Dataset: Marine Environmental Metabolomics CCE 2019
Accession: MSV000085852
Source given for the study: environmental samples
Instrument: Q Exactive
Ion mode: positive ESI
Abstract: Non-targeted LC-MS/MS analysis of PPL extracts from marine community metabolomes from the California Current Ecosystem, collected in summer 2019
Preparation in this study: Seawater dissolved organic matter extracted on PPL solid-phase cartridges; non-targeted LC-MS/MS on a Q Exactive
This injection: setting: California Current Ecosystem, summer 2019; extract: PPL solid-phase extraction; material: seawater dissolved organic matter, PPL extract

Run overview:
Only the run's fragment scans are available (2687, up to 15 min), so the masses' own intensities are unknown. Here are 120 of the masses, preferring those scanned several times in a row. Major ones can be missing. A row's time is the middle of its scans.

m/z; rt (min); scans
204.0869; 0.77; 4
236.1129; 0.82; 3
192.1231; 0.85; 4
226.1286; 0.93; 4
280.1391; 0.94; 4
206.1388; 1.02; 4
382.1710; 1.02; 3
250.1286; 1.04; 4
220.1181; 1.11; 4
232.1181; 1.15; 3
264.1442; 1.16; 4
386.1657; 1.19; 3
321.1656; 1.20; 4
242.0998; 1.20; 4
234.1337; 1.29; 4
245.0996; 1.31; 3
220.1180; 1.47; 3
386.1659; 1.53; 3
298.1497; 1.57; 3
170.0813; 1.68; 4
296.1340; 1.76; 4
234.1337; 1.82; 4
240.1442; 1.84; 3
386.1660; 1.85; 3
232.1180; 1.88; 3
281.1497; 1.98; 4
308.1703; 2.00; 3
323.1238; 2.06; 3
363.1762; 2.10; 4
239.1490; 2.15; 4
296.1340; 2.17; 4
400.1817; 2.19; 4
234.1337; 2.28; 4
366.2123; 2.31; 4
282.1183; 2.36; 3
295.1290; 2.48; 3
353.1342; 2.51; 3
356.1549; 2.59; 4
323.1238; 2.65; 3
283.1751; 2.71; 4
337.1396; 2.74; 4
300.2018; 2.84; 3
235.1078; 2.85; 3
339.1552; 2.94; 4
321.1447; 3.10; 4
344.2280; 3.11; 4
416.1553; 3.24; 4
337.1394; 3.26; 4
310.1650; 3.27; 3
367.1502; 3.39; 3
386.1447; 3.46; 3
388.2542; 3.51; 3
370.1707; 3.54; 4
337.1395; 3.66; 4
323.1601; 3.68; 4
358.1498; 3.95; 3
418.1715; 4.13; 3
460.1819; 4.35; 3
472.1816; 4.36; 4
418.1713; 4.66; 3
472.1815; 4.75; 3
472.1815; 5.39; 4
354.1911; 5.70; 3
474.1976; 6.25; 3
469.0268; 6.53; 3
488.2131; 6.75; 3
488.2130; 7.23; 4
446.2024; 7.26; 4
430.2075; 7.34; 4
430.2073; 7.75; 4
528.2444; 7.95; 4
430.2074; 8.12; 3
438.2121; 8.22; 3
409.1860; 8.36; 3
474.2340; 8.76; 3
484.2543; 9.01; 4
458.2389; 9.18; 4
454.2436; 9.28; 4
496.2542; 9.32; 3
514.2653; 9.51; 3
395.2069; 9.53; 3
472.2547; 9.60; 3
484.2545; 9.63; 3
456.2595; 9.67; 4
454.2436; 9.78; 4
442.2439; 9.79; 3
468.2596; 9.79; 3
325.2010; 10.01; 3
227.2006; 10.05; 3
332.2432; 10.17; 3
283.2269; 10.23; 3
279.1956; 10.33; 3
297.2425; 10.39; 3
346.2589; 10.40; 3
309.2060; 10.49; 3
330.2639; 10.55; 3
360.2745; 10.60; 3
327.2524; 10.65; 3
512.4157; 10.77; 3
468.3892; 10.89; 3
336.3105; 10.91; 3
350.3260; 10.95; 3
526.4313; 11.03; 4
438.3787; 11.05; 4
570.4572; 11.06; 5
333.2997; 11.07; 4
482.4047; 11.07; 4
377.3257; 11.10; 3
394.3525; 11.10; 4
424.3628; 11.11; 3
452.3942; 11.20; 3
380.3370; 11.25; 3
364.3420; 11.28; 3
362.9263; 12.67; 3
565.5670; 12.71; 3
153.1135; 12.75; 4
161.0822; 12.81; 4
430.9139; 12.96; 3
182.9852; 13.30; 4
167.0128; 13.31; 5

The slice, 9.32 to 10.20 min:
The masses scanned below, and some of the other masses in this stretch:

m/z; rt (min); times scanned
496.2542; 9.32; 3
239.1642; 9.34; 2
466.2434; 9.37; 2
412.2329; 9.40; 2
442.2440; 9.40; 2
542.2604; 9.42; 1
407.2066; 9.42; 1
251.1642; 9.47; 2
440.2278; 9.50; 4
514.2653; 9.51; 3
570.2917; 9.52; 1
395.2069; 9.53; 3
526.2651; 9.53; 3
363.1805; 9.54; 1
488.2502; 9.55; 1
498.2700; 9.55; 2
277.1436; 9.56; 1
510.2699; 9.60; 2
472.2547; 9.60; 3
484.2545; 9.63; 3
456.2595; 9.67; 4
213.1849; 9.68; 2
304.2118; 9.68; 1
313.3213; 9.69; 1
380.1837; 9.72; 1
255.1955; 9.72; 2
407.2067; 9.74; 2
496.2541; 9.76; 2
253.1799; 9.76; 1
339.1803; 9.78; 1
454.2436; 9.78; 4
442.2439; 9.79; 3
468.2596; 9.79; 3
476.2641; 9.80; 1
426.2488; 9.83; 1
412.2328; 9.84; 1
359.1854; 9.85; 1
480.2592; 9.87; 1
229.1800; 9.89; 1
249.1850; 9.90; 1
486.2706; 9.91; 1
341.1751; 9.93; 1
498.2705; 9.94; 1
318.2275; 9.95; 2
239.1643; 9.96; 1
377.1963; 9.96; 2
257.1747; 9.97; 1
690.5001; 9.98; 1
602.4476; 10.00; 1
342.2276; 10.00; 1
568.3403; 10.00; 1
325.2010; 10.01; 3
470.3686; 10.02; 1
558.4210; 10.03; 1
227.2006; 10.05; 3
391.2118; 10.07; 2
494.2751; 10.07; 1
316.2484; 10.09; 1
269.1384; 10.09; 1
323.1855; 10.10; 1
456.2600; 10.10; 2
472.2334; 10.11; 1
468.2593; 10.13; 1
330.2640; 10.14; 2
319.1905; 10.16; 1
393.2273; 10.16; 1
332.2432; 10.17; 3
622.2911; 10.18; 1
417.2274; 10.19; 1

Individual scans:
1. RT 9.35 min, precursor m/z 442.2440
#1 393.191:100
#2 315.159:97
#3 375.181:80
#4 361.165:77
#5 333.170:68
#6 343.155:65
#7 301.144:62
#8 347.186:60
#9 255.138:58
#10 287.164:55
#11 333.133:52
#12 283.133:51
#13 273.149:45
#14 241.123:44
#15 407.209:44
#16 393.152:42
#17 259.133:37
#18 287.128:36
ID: Ion C22H36NO8+, likely [M+NH4]+ of C22H32O8; structure open.
Fragment ions: m/z 241.123 C16H17O2+; m/z 315.159 C19H23O4+; m/z 333.170 C19H25O5+; m/z 343.155 C20H23O5+; m/z 347.186 C20H27O5+; m/z 361.165 C20H25O6+; m/z 375.181 C21H27O6+; m/z 393.191 C21H29O7+; m/z 407.209 C22H31O7+ loss of H2O + NH3

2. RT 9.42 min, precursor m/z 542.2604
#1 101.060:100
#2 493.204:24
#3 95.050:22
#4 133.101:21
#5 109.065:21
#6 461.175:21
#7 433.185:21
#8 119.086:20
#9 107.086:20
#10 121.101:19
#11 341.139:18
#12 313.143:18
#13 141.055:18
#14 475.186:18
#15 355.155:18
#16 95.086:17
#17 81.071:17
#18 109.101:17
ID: Ion C26H40NO11+, likely [M+NH4]+ of C26H36O11; structure open.
Fragment ions: m/z 81.071 C6H9+; m/z 95.050 C6H7O+; m/z 95.086 C7H11+; m/z 101.060 C5H9O2+; m/z 107.086 C8H11+; m/z 109.065 C7H9O+; m/z 109.101 C8H13+; m/z 119.086 C9H11+; m/z 121.101 C9H13+; m/z 133.101 C10H13+; m/z 141.055 C7H9O3+

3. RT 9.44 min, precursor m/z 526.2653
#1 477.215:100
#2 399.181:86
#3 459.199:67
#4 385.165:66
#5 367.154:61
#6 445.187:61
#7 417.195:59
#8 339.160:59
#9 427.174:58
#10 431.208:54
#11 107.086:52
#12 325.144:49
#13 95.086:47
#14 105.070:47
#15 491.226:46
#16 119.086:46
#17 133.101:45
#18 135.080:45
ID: Ion C26H40NO10+, likely [M+NH4]+ of C26H36O10; structure open.
Fragment ions: m/z 95.086 C7H11+; m/z 105.070 C8H9+; m/z 107.086 C8H11+; m/z 119.086 C9H11+; m/z 133.101 C10H13+; m/z 135.080 C9H11O+; m/z 399.181 C23H27O6+; m/z 431.208 C24H31O7+; m/z 445.187 C24H29O8+; m/z 477.215 C25H33O9+

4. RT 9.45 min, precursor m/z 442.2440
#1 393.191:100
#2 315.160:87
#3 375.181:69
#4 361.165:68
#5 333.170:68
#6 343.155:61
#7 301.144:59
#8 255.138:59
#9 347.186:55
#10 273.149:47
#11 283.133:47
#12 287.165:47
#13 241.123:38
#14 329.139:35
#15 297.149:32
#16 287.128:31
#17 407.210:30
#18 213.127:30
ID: Ion C22H36NO8+, likely [M+NH4]+ of C22H32O8; structure open.
Fragment ions: m/z 213.127 C15H17O+; m/z 241.123 C16H17O2+; m/z 297.149 C19H21O3+; m/z 315.160 C19H23O4+; m/z 329.139 C19H21O5+; m/z 333.170 C19H25O5+; m/z 343.155 C20H23O5+; m/z 347.186 C20H27O5+; m/z 361.165 C20H25O6+; m/z 375.181 C21H27O6+; m/z 393.191 C21H29O7+

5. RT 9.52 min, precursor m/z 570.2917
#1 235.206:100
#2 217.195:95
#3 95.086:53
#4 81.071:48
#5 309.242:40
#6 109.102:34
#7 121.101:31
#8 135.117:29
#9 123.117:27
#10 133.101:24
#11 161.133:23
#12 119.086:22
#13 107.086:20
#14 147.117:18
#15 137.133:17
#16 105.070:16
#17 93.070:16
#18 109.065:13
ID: Ion C25H48NO11S+, likely [M+NH4]+ of C25H44O11S; structure open.
Fragment ions: m/z 81.071 C6H9+; m/z 93.070 C7H9+; m/z 95.086 C7H11+; m/z 105.070 C8H9+; m/z 107.086 C8H11+; m/z 109.065 C7H9O+; m/z 109.102 C8H13+; m/z 119.086 C9H11+; m/z 121.101 C9H13+; m/z 123.117 C9H15+; m/z 133.101 C10H13+; m/z 135.117 C10H15+; m/z 137.133 C10H17+; m/z 147.117 C11H15+; m/z 161.133 C12H17+; m/z 217.195 C16H25+; m/z 235.206 C16H27O+

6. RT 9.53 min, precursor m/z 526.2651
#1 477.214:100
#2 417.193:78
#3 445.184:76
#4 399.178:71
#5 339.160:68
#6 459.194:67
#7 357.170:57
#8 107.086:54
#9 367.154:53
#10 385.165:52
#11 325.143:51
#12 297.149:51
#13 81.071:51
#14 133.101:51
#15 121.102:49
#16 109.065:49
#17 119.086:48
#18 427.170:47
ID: Ion C26H40NO10+, likely [M+NH4]+ of C26H36O10; structure open.
Fragment ions: m/z 81.071 C6H9+; m/z 107.086 C8H11+; m/z 109.065 C7H9O+; m/z 119.086 C9H11+; m/z 121.102 C9H13+; m/z 133.101 C10H13+; m/z 417.193 C23H29O7+; m/z 477.214 C25H33O9+

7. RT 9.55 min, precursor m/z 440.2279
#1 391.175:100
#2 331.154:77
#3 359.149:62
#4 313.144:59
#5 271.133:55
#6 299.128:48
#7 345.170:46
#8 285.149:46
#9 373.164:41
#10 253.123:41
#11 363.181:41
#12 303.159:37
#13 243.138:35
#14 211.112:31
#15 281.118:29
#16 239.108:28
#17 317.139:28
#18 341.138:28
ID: Ion C22H34NO8+, likely [M+NH4]+ of C22H30O8; structure open.
Fragment ions: m/z 211.112 C15H15O+; m/z 239.108 C16H15O2+; m/z 303.159 C18H23O4+ loss of C4H11NO4; m/z 313.144 C19H21O4+; m/z 331.154 C19H23O5+; m/z 345.170 C20H25O5+; m/z 359.149 C20H23O6+; m/z 363.181 C20H27O6+ loss of C2H7NO2; m/z 391.175 C21H27O7+

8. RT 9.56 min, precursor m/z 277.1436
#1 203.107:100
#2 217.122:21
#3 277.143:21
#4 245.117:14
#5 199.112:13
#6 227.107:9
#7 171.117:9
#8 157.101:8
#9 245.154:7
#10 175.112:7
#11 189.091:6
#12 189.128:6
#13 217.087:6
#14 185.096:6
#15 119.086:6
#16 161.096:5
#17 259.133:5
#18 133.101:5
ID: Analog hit: 9-(hydroxymethyl)-3,6-dimethyl-3,3a,4,5,9a,9b-hexahydroazuleno[4,5-b]furan-2,7-dione | CC1=C2C(=O)C=C(CO)C2C2OC(=O)C(C)C2CC1 | [M+H]+ | delta +14.0157 | +CH2. Ion C16H21O4+, neutral C16H20O4. Treat the relationship as a lead only.
Fragment ions: m/z 119.086 C9H11+ loss of C7H10O4; m/z 133.101 C10H13+ loss of C6H8O4; m/z 157.101 C12H13+ loss of C4H8O4; m/z 161.096 C11H13O+ loss of C5H8O3; m/z 171.117 C13H15+ loss of C3H6O4; m/z 175.112 C12H15O+ loss of C4H6O3; m/z 185.096 C13H13O+ loss of C3H8O3; m/z 189.091 C12H13O2+ loss of C4H8O2; m/z 189.128 C13H17O+ loss of C3H4O3; m/z 199.112 C14H15O+ loss of C2H6O3; m/z 203.107 C13H15O2+ loss of C3H6O2; m/z 217.087 C13H13O3+ loss of C3H8O; m/z 217.122 C14H17O2+ loss of C2H4O2; m/z 227.107 C15H15O2+; m/z 245.117 C15H17O3+ loss of CH4O; m/z 259.133 C16H19O3+ loss of H2O; m/z 277.143 precursor

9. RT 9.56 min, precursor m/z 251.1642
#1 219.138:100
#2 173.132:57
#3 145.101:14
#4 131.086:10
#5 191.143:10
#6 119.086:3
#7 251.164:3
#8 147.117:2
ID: Ion C15H23O3+, likely [M+H]+ of C15H22O3; structure open.
Possible structures for C15H22O3 [M+H]+ (probability): C=C1C2CCC(C)(C)C1CCC(=O)C2C(=O)OC (6%); 3-(2-adamantyl)-2-(methoxymethyl)prop-2-enoic acid, COCC(=CC1C2CC3CC(C2)CC1C3)C(=O)O (4%); something else (90%)
Fragment ions: m/z 131.086 C10H11+ loss of C5H12O3; m/z 145.101 C11H13+ loss of C4H10O3; m/z 173.132 C13H17+ loss of C2H6O3; m/z 191.143 C13H19O+ loss of C2H4O2; m/z 219.138 C14H19O2+ loss of CH4O; m/z 251.164 precursor

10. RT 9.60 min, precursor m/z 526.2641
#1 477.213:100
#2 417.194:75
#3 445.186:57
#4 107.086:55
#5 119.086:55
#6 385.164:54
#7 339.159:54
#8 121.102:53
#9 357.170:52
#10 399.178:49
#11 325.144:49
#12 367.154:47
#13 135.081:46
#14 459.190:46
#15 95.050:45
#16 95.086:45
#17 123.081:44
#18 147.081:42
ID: Ion C26H40NO10+, likely [M+NH4]+ of C26H36O10; structure open.
Fragment ions: m/z 95.050 C6H7O+; m/z 95.086 C7H11+; m/z 107.086 C8H11+; m/z 119.086 C9H11+; m/z 121.102 C9H13+; m/z 123.081 C8H11O+; m/z 135.081 C9H11O+; m/z 147.081 C10H11O+; m/z 477.213 C25H33O9+

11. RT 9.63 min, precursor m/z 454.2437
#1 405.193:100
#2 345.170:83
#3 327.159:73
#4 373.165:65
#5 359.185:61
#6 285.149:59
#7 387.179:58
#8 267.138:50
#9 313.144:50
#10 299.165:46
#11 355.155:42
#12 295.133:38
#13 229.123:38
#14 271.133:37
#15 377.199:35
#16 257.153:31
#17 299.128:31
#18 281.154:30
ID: Ion C23H36NO8+, likely [M+NH4]+ of C23H32O8; structure open.
Fragment ions: m/z 229.123 C15H17O2+; m/z 327.159 C20H23O4+; m/z 345.170 C20H25O5+; m/z 355.155 C21H23O5+; m/z 405.193 C22H29O7+

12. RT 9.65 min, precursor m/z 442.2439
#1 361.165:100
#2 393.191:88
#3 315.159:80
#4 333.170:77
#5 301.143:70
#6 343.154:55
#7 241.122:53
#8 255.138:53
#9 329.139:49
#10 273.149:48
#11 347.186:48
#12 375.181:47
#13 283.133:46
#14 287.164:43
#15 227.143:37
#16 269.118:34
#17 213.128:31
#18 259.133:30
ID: Ion C22H36NO8+, likely [M+NH4]+ of C22H32O8; structure open.
Fragment ions: m/z 213.128 C15H17O+; m/z 227.143 C16H19O+; m/z 241.122 C16H17O2+; m/z 329.139 C19H21O5+; m/z 333.170 C19H25O5+; m/z 347.186 C20H27O5+; m/z 361.165 C20H25O6+; m/z 375.181 C21H27O6+; m/z 393.191 C21H29O7+

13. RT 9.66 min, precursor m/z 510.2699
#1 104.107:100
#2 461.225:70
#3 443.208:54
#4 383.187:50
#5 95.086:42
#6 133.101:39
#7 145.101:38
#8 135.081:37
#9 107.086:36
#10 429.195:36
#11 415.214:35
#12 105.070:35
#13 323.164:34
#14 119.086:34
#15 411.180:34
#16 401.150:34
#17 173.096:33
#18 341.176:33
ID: Ion formula C26H40NO9+; adduct and structure open.
Fragment ions: m/z 95.086 C7H11+; m/z 105.070 C8H9+; m/z 107.086 C8H11+; m/z 119.086 C9H11+; m/z 133.101 C10H13+; m/z 135.081 C9H11O+; m/z 145.101 C11H13+; m/z 173.096 C12H13O+; m/z 383.187 C23H27O5+; m/z 415.214 C24H31O6+; m/z 443.208 C25H31O7+

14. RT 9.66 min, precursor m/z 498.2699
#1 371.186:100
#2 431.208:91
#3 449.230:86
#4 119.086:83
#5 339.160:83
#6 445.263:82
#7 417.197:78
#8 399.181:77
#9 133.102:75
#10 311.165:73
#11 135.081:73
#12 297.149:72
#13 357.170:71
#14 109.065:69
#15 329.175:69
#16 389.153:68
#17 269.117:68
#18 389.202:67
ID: Ion formula C25H40NO9+; adduct and structure open.
Fragment ions: m/z 109.065 C7H9O+; m/z 119.086 C9H11+; m/z 133.102 C10H13+; m/z 135.081 C9H11O+; m/z 269.117 C17H17O3+; m/z 371.186 C22H27O5+; m/z 399.181 C23H27O6+; m/z 431.208 C24H31O7+

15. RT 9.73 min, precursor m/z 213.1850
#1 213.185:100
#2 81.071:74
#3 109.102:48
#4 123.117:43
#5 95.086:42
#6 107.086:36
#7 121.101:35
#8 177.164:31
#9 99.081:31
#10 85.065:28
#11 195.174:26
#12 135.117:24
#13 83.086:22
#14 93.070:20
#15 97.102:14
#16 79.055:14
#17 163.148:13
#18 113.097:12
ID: Ion C13H25O2+, likely [M+H]+ of C13H24O2; structure open.
Fragment ions: m/z 79.055 C6H7+; m/z 81.071 C6H9+ loss of C7H16O2; m/z 83.086 C6H11+ loss of C7H14O2; m/z 85.065 C5H9O+ loss of C8H16O; m/z 93.070 C7H9+; m/z 95.086 C7H11+ loss of C6H14O2; m/z 97.102 C7H13+ loss of C6H12O2; m/z 99.081 C6H11O+ loss of C7H14O; m/z 107.086 C8H11+; m/z 109.102 C8H13+ loss of C5H12O2; m/z 113.097 C7H13O+ loss of C6H12O; m/z 123.117 C9H15+ loss of C4H10O2; m/z 135.117 C10H15+; m/z 163.148 C12H19+; m/z 177.164 C13H21+ loss of 2 H2O; m/z 195.174 C13H23O+ loss of H2O; m/z 213.185 precursor

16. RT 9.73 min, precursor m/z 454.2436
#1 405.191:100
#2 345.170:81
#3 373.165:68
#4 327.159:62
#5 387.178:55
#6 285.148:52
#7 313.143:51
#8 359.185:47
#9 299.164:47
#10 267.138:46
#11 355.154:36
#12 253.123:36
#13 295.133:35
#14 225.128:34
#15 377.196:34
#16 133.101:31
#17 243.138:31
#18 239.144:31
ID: Ion C23H36NO8+, likely [M+NH4]+ of C23H32O8; structure open.
Fragment ions: m/z 133.101 C10H13+; m/z 225.128 C16H17O+; m/z 239.144 C17H19O+; m/z 243.138 C16H19O2+; m/z 345.170 C20H25O5+; m/z 377.196 C21H29O6+ loss of C2H7NO2; m/z 405.191 C22H29O7+

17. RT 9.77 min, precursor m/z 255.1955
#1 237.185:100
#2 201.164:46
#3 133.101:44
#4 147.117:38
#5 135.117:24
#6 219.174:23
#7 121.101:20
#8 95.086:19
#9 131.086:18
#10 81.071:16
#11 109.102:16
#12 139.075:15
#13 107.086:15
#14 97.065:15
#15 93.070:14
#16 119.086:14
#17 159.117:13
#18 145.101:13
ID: Level 3: related to FA 18:2;O, with -C3H6 (-42.0470 Da). Likely C15H26O3, observed as [M+H]+. The link is tentative.
Fragment ions: m/z 81.071 C6H9+ loss of C9H18O3; m/z 93.070 C7H9+ loss of C8H18O3; m/z 95.086 C7H11+ loss of C8H16O3; m/z 97.065 C6H9O+ loss of C9H18O2; m/z 107.086 C8H11+ loss of C7H16O3; m/z 109.102 C8H13+ loss of C7H14O3; m/z 119.086 C9H11+; m/z 121.101 C9H13+ loss of C6H14O3; m/z 131.086 C10H11+; m/z 133.101 C10H13+; m/z 135.117 C10H15+ loss of C5H12O3; m/z 159.117 C12H15+; m/z 201.164 C15H21+ loss of 3 H2O; m/z 219.174 C15H23O+ loss of 2 H2O; m/z 237.185 C15H25O2+ loss of H2O

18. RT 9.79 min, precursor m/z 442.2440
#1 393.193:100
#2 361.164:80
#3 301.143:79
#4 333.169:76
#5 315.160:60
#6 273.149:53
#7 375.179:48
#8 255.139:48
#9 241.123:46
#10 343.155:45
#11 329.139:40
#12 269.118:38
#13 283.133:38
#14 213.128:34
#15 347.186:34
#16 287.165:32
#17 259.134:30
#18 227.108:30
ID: Ion C22H36NO8+, likely [M+NH4]+ of C22H32O8; structure open.
Fragment ions: m/z 213.128 C15H17O+; m/z 227.108 C15H15O2+; m/z 241.123 C16H17O2+; m/z 315.160 C19H23O4+; m/z 329.139 C19H21O5+; m/z 343.155 C20H23O5+; m/z 347.186 C20H27O5+; m/z 393.193 C21H29O7+

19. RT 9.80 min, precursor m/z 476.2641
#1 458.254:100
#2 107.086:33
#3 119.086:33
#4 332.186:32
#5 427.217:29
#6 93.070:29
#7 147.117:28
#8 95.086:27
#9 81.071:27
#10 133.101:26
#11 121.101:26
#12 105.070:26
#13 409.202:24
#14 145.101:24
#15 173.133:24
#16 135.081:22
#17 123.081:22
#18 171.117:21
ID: Ion formula C26H38NO7+; adduct and structure open.
Fragment ions: m/z 81.071 C6H9+; m/z 93.070 C7H9+; m/z 95.086 C7H11+; m/z 105.070 C8H9+; m/z 107.086 C8H11+; m/z 119.086 C9H11+; m/z 121.101 C9H13+; m/z 123.081 C8H11O+; m/z 133.101 C10H13+; m/z 135.081 C9H11O+; m/z 145.101 C11H13+; m/z 147.117 C11H15+; m/z 171.117 C13H15+; m/z 173.133 C13H17+; m/z 332.186 C19H26NO4+ loss of C7H12O3; m/z 409.202 C25H29O5+; m/z 458.254 C26H36NO6+ loss of H2O

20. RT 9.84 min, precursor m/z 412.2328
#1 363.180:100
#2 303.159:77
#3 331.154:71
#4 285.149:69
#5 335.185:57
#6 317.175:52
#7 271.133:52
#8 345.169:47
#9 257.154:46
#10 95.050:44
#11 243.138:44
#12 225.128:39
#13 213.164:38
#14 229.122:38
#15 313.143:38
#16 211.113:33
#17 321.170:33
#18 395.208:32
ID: Ion C21H34NO7+, likely [M+NH4]+ of C21H30O7; structure open.
Fragment ions: m/z 95.050 C6H7O+; m/z 211.113 C15H15O+; m/z 213.164 C16H21+ loss of C5H13NO7; m/z 225.128 C16H17O+; m/z 285.149 C18H21O3+; m/z 317.175 C19H25O4+; m/z 321.170 C18H25O5+ loss of C3H9NO2; m/z 395.208 C21H31O7+ loss of NH3

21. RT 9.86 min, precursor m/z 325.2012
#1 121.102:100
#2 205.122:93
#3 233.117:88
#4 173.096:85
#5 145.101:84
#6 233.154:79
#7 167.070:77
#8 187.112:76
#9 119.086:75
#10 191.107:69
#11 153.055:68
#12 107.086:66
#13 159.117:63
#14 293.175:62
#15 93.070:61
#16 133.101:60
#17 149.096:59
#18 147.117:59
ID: Ion formula C18H29O5+; adduct and structure open.
Fragment ions: m/z 93.070 C7H9+; m/z 107.086 C8H11+; m/z 119.086 C9H11+; m/z 121.102 C9H13+; m/z 133.101 C10H13+ loss of C8H16O5; m/z 145.101 C11H13+ loss of C7H16O5; m/z 147.117 C11H15+ loss of C7H14O5; m/z 149.096 C10H13O+ loss of C8H16O4; m/z 153.055 C8H9O3+ loss of C10H20O2; m/z 159.117 C12H15+ loss of C6H14O5; m/z 167.070 C9H11O3+ loss of C9H18O2; m/z 173.096 C12H13O+; m/z 191.107 C12H15O2+ loss of C6H14O3; m/z 205.122 C13H17O2+ loss of C5H12O3; m/z 233.154 C15H21O2+ loss of C3H8O3; m/z 293.175 C17H25O4+ loss of CH4O

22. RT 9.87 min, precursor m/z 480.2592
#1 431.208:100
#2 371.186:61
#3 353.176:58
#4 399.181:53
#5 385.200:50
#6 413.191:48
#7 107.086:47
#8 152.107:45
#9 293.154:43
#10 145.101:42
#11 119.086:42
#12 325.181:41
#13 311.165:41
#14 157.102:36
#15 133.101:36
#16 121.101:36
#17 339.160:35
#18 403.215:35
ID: Ion formula C25H38NO8+; adduct and structure open.
Fragment ions: m/z 107.086 C8H11+; m/z 119.086 C9H11+; m/z 121.101 C9H13+; m/z 133.101 C10H13+; m/z 145.101 C11H13+; m/z 152.107 C9H14NO+; m/z 157.102 C12H13+; m/z 353.176 C22H25O4+; m/z 371.186 C22H27O5+; m/z 399.181 C23H27O6+; m/z 431.208 C24H31O7+

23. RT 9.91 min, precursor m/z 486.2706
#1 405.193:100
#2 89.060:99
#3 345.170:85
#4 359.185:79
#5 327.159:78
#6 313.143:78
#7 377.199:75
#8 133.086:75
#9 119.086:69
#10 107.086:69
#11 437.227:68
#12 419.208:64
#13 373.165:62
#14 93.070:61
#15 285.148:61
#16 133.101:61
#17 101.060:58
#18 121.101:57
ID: Ion formula C24H40NO9+; adduct and structure open. This ion alone may not settle the call.
Fragment ions: m/z 89.060 C4H9O2+; m/z 93.070 C7H9+; m/z 101.060 C5H9O2+; m/z 107.086 C8H11+; m/z 119.086 C9H11+; m/z 121.101 C9H13+; m/z 133.086 C6H13O3+; m/z 133.101 C10H13+; m/z 359.185 C21H27O5+; m/z 373.165 C21H25O6+; m/z 405.193 C22H29O7+; m/z 419.208 C23H31O7+

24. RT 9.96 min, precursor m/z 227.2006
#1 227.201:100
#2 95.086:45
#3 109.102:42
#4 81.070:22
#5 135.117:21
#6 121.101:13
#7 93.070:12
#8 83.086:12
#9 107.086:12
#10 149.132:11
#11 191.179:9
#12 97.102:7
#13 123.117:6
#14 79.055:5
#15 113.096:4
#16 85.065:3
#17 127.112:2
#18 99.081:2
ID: Ion C14H27O2+, likely [M+H]+ of C14H26O2; structure open.
Possible structures for C14H26O2 [M+H]+ (probability): 14-hydroxytetradec-9-en-2-one, CC(=O)CCCCCCC=CCCCCO (14%); something else (86%)
Fragment ions: m/z 79.055 C6H7+; m/z 81.070 C6H9+ loss of C8H18O2; m/z 83.086 C6H11+ loss of C8H16O2; m/z 85.065 C5H9O+ loss of C9H18O; m/z 93.070 C7H9+; m/z 95.086 C7H11+ loss of C7H16O2; m/z 97.102 C7H13+ loss of C7H14O2; m/z 99.081 C6H11O+ loss of C8H16O; m/z 107.086 C8H11+; m/z 109.102 C8H13+ loss of C6H14O2; m/z 113.096 C7H13O+ loss of C7H14O; m/z 121.101 C9H13+; m/z 123.117 C9H15+ loss of C5H12O2; m/z 127.112 C8H15O+ loss of C6H12O; m/z 149.132 C11H17+; m/z 191.179 C14H23+ loss of 2 H2O; m/z 227.201 precursor

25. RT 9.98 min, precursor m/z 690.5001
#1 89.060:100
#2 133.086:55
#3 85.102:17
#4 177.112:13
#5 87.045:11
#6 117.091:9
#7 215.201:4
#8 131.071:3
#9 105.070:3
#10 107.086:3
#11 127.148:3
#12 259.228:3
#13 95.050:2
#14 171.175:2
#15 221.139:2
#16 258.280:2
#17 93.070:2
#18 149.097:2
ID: Ion C33H72NO13+, likely [M+NH4]+ of C33H68O13; structure open. Likely class: Organooxygen compounds.
Possible structures for C33H68O13 [M+NH4]+ (probability): CCCCCCCCCOCCOCCOCCOCCOCCOCCOCCOCCOCCOCCOCCOCCO (49%); something else (51%)
Fragment ions: m/z 85.102 C6H13+; m/z 87.045 C4H7O2+; m/z 89.060 C4H9O2+; m/z 117.091 C6H13O2+; m/z 133.086 C6H13O3+; m/z 177.112 C8H17O4+; m/z 215.201 C13H27O2+

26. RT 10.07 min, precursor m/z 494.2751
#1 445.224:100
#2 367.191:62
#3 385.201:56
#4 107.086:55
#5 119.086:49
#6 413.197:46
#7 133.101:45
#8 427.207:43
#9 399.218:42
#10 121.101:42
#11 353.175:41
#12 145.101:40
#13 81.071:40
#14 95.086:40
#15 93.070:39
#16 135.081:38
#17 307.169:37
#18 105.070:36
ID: Ion C26H40NO8+, likely [M+NH4]+ of C26H36O8; structure open.
Fragment ions: m/z 81.071 C6H9+; m/z 93.070 C7H9+; m/z 95.086 C7H11+; m/z 105.070 C8H9+; m/z 107.086 C8H11+; m/z 119.086 C9H11+; m/z 121.101 C9H13+; m/z 133.101 C10H13+; m/z 135.081 C9H11O+; m/z 145.101 C11H13+; m/z 367.191 C23H27O4+; m/z 399.218 C24H31O5+; m/z 413.197 C24H29O6+; m/z 445.224 C25H33O7+

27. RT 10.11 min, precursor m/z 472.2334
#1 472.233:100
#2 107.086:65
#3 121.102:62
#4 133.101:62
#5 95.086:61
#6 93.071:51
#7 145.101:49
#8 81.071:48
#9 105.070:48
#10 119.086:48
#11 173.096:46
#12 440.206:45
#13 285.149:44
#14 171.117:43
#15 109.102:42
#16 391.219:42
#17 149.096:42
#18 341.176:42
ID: Tentative composition C26H34NO7+.
Fragment ions: m/z 81.071 C6H9+; m/z 93.071 C7H9+; m/z 95.086 C7H11+; m/z 105.070 C8H9+; m/z 107.086 C8H11+; m/z 109.102 C8H13+; m/z 119.086 C9H11+; m/z 121.102 C9H13+; m/z 133.101 C10H13+; m/z 145.101 C11H13+; m/z 149.096 C10H13O+; m/z 171.117 C13H15+; m/z 173.096 C12H13O+; m/z 285.149 C18H21O3+ loss of C8H13NO4; m/z 341.176 C21H25O4+ loss of C5H9NO3; m/z 472.233 precursor

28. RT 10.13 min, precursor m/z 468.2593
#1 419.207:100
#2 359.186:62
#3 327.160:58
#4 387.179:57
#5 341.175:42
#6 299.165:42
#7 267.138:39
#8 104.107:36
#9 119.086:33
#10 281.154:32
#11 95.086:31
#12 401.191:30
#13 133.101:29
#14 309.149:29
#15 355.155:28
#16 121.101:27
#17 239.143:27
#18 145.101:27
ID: Ion formula C24H38NO8+; adduct and structure open.
Fragment ions: m/z 95.086 C7H11+; m/z 119.086 C9H11+; m/z 121.101 C9H13+; m/z 133.101 C10H13+; m/z 145.101 C11H13+; m/z 239.143 C17H19O+; m/z 341.175 C21H25O4+; m/z 355.155 C21H23O5+; m/z 359.186 C21H27O5+; m/z 419.207 C23H31O7+

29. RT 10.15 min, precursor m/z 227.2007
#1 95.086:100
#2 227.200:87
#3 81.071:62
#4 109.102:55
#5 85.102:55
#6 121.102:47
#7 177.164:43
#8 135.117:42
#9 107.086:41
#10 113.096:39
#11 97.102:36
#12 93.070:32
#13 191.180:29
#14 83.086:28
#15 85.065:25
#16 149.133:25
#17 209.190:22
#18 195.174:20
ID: Ion formula C14H27O2+; adduct and structure open.
Fragment ions: m/z 81.071 C6H9+ loss of C8H18O2; m/z 83.086 C6H11+ loss of C8H16O2; m/z 85.065 C5H9O+ loss of C9H18O; m/z 85.102 C6H13+ loss of C8H14O2; m/z 93.070 C7H9+; m/z 95.086 C7H11+ loss of C7H16O2; m/z 97.102 C7H13+ loss of C7H14O2; m/z 107.086 C8H11+; m/z 109.102 C8H13+ loss of C6H14O2; m/z 113.096 C7H13O+ loss of C7H14O; m/z 121.102 C9H13+; m/z 149.133 C11H17+; m/z 177.164 C13H21+; m/z 191.180 C14H23+ loss of 2 H2O; m/z 209.190 C14H25O+ loss of H2O; m/z 227.200 precursor

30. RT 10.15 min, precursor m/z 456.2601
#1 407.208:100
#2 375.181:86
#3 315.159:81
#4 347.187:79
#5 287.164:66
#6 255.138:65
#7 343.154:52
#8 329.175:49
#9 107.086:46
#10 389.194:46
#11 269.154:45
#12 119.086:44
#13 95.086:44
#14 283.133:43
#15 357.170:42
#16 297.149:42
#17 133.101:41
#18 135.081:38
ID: Ion C23H38NO8+, likely [M+NH4]+ of C23H34O8; structure open.
Fragment ions: m/z 95.086 C7H11+; m/z 107.086 C8H11+; m/z 119.086 C9H11+; m/z 133.101 C10H13+; m/z 135.081 C9H11O+; m/z 329.175 C20H25O4+; m/z 347.187 C20H27O5+; m/z 357.170 C21H25O5+; m/z 375.181 C21H27O6+; m/z 407.208 C22H31O7+

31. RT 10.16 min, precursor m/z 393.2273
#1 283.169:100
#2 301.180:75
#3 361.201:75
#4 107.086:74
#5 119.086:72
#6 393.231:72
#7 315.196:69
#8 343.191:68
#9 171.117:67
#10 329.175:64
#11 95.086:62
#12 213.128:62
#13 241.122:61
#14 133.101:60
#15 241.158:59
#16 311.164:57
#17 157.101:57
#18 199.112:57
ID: Ion formula C22H33O6+; adduct and structure open.
Fragment ions: m/z 95.086 C7H11+; m/z 107.086 C8H11+; m/z 119.086 C9H11+; m/z 133.101 C10H13+; m/z 157.101 C12H13+; m/z 171.117 C13H15+; m/z 199.112 C14H15O+ loss of C8H18O5; m/z 213.128 C15H17O+ loss of C7H16O5; m/z 283.169 C19H23O2+; m/z 301.180 C19H25O3+ loss of C3H8O3; m/z 311.164 C20H23O3+; m/z 315.196 C20H27O3+ loss of C2H6O3; m/z 329.175 C20H25O4+; m/z 343.191 C21H27O4+; m/z 361.201 C21H29O5+ loss of CH4O; m/z 393.231 precursor

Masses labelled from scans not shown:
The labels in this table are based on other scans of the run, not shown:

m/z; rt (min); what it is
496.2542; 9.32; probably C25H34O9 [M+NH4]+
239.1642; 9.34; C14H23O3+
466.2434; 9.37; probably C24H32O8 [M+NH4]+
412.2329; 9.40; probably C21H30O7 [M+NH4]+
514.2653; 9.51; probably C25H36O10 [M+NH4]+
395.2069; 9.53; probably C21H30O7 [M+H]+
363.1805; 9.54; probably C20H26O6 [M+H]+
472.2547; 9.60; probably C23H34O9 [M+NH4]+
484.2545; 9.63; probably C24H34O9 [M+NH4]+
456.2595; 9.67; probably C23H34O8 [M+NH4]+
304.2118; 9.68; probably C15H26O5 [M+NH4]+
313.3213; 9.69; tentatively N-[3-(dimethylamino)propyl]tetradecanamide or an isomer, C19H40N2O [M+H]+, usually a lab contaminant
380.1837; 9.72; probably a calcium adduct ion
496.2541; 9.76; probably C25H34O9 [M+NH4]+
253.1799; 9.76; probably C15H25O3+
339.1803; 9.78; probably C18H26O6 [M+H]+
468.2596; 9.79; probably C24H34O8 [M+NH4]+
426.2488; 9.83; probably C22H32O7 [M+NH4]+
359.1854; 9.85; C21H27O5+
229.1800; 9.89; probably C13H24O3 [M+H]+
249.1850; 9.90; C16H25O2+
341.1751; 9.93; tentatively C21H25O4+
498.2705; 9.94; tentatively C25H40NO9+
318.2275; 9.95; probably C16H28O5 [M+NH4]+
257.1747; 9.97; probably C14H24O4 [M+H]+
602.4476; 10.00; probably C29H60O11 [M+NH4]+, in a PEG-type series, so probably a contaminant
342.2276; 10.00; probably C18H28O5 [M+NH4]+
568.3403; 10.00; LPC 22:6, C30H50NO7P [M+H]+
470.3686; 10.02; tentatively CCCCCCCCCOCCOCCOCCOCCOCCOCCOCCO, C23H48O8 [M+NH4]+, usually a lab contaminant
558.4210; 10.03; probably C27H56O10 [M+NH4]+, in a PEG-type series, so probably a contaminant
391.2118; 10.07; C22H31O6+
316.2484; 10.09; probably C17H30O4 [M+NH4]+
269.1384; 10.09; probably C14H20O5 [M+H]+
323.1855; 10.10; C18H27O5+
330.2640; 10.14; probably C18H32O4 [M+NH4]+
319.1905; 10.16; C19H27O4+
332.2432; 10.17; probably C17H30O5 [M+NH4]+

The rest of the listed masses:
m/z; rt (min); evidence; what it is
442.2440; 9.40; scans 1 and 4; probably C22H32O8 [M+NH4]+
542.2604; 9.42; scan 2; probably C26H36O11 [M+NH4]+
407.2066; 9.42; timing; probably [M+H-H2O]+ of the molecule that gives 442.2440 (C22H32O8)
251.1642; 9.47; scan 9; probably C15H22O3 [M+H]+
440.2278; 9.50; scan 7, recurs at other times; probably C22H30O8 [M+NH4]+ (perhaps background, or a peak's tail)
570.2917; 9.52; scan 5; probably C25H44O11S [M+NH4]+
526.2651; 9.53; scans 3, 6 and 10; probably C26H36O10 [M+NH4]+
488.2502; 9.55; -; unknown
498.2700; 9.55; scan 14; C25H40NO9+
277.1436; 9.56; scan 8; probably C16H20O4 [M+H]+
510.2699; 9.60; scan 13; C26H40NO9+
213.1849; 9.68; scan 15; probably C13H24O2 [M+H]+
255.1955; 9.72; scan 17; probably C15H26O3 [M+H]+
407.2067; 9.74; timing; probably [M+H-H2O]+ of the molecule that gives 442.2439 (C22H32O8)
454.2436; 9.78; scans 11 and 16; probably C23H32O8 [M+NH4]+
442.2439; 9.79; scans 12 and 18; probably C22H32O8 [M+NH4]+
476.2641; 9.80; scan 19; C26H38NO7+
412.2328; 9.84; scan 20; probably C21H30O7 [M+NH4]+
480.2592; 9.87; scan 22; C25H38NO8+
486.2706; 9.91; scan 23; probably C24H40NO9+
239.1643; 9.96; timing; probably [M+H-H2O]+ of the molecule that gives 257.1747 (C14H24O4)
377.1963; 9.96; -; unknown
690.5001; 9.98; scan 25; probably C33H68O13 [M+NH4]+, in a PEG-type series, so probably a contaminant
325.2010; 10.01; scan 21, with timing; probably [M+H]+ of the molecule that gives 342.2276 (C18H28O5)
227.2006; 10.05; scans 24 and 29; probably C14H26O2 [M+H]+
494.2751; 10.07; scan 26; probably C26H36O8 [M+NH4]+
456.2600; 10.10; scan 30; probably C23H34O8 [M+NH4]+
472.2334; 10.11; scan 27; tentatively C26H34NO7+
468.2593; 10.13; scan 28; C24H38NO8+
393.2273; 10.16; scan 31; C22H33O6+
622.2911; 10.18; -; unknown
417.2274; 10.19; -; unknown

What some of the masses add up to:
- At 9.40 min, 2 masses probably come from one molecule, C22H32O8: 442.2440 [M+NH4]+ and 407.2066 [M+H-H2O]+.
- At 9.79 min, 2 masses probably come from one molecule, C22H32O8: 442.2439 [M+NH4]+ and 407.2067 [M+H-H2O]+.
- At 9.97 min, 2 masses probably come from one molecule, C14H24O4: 257.1747 [M+H]+ and 239.1643 [M+H-H2O]+.
- At 10.00 min, 2 masses probably come from one molecule, C18H28O5: 342.2276 [M+NH4]+ and 325.2010 [M+H]+.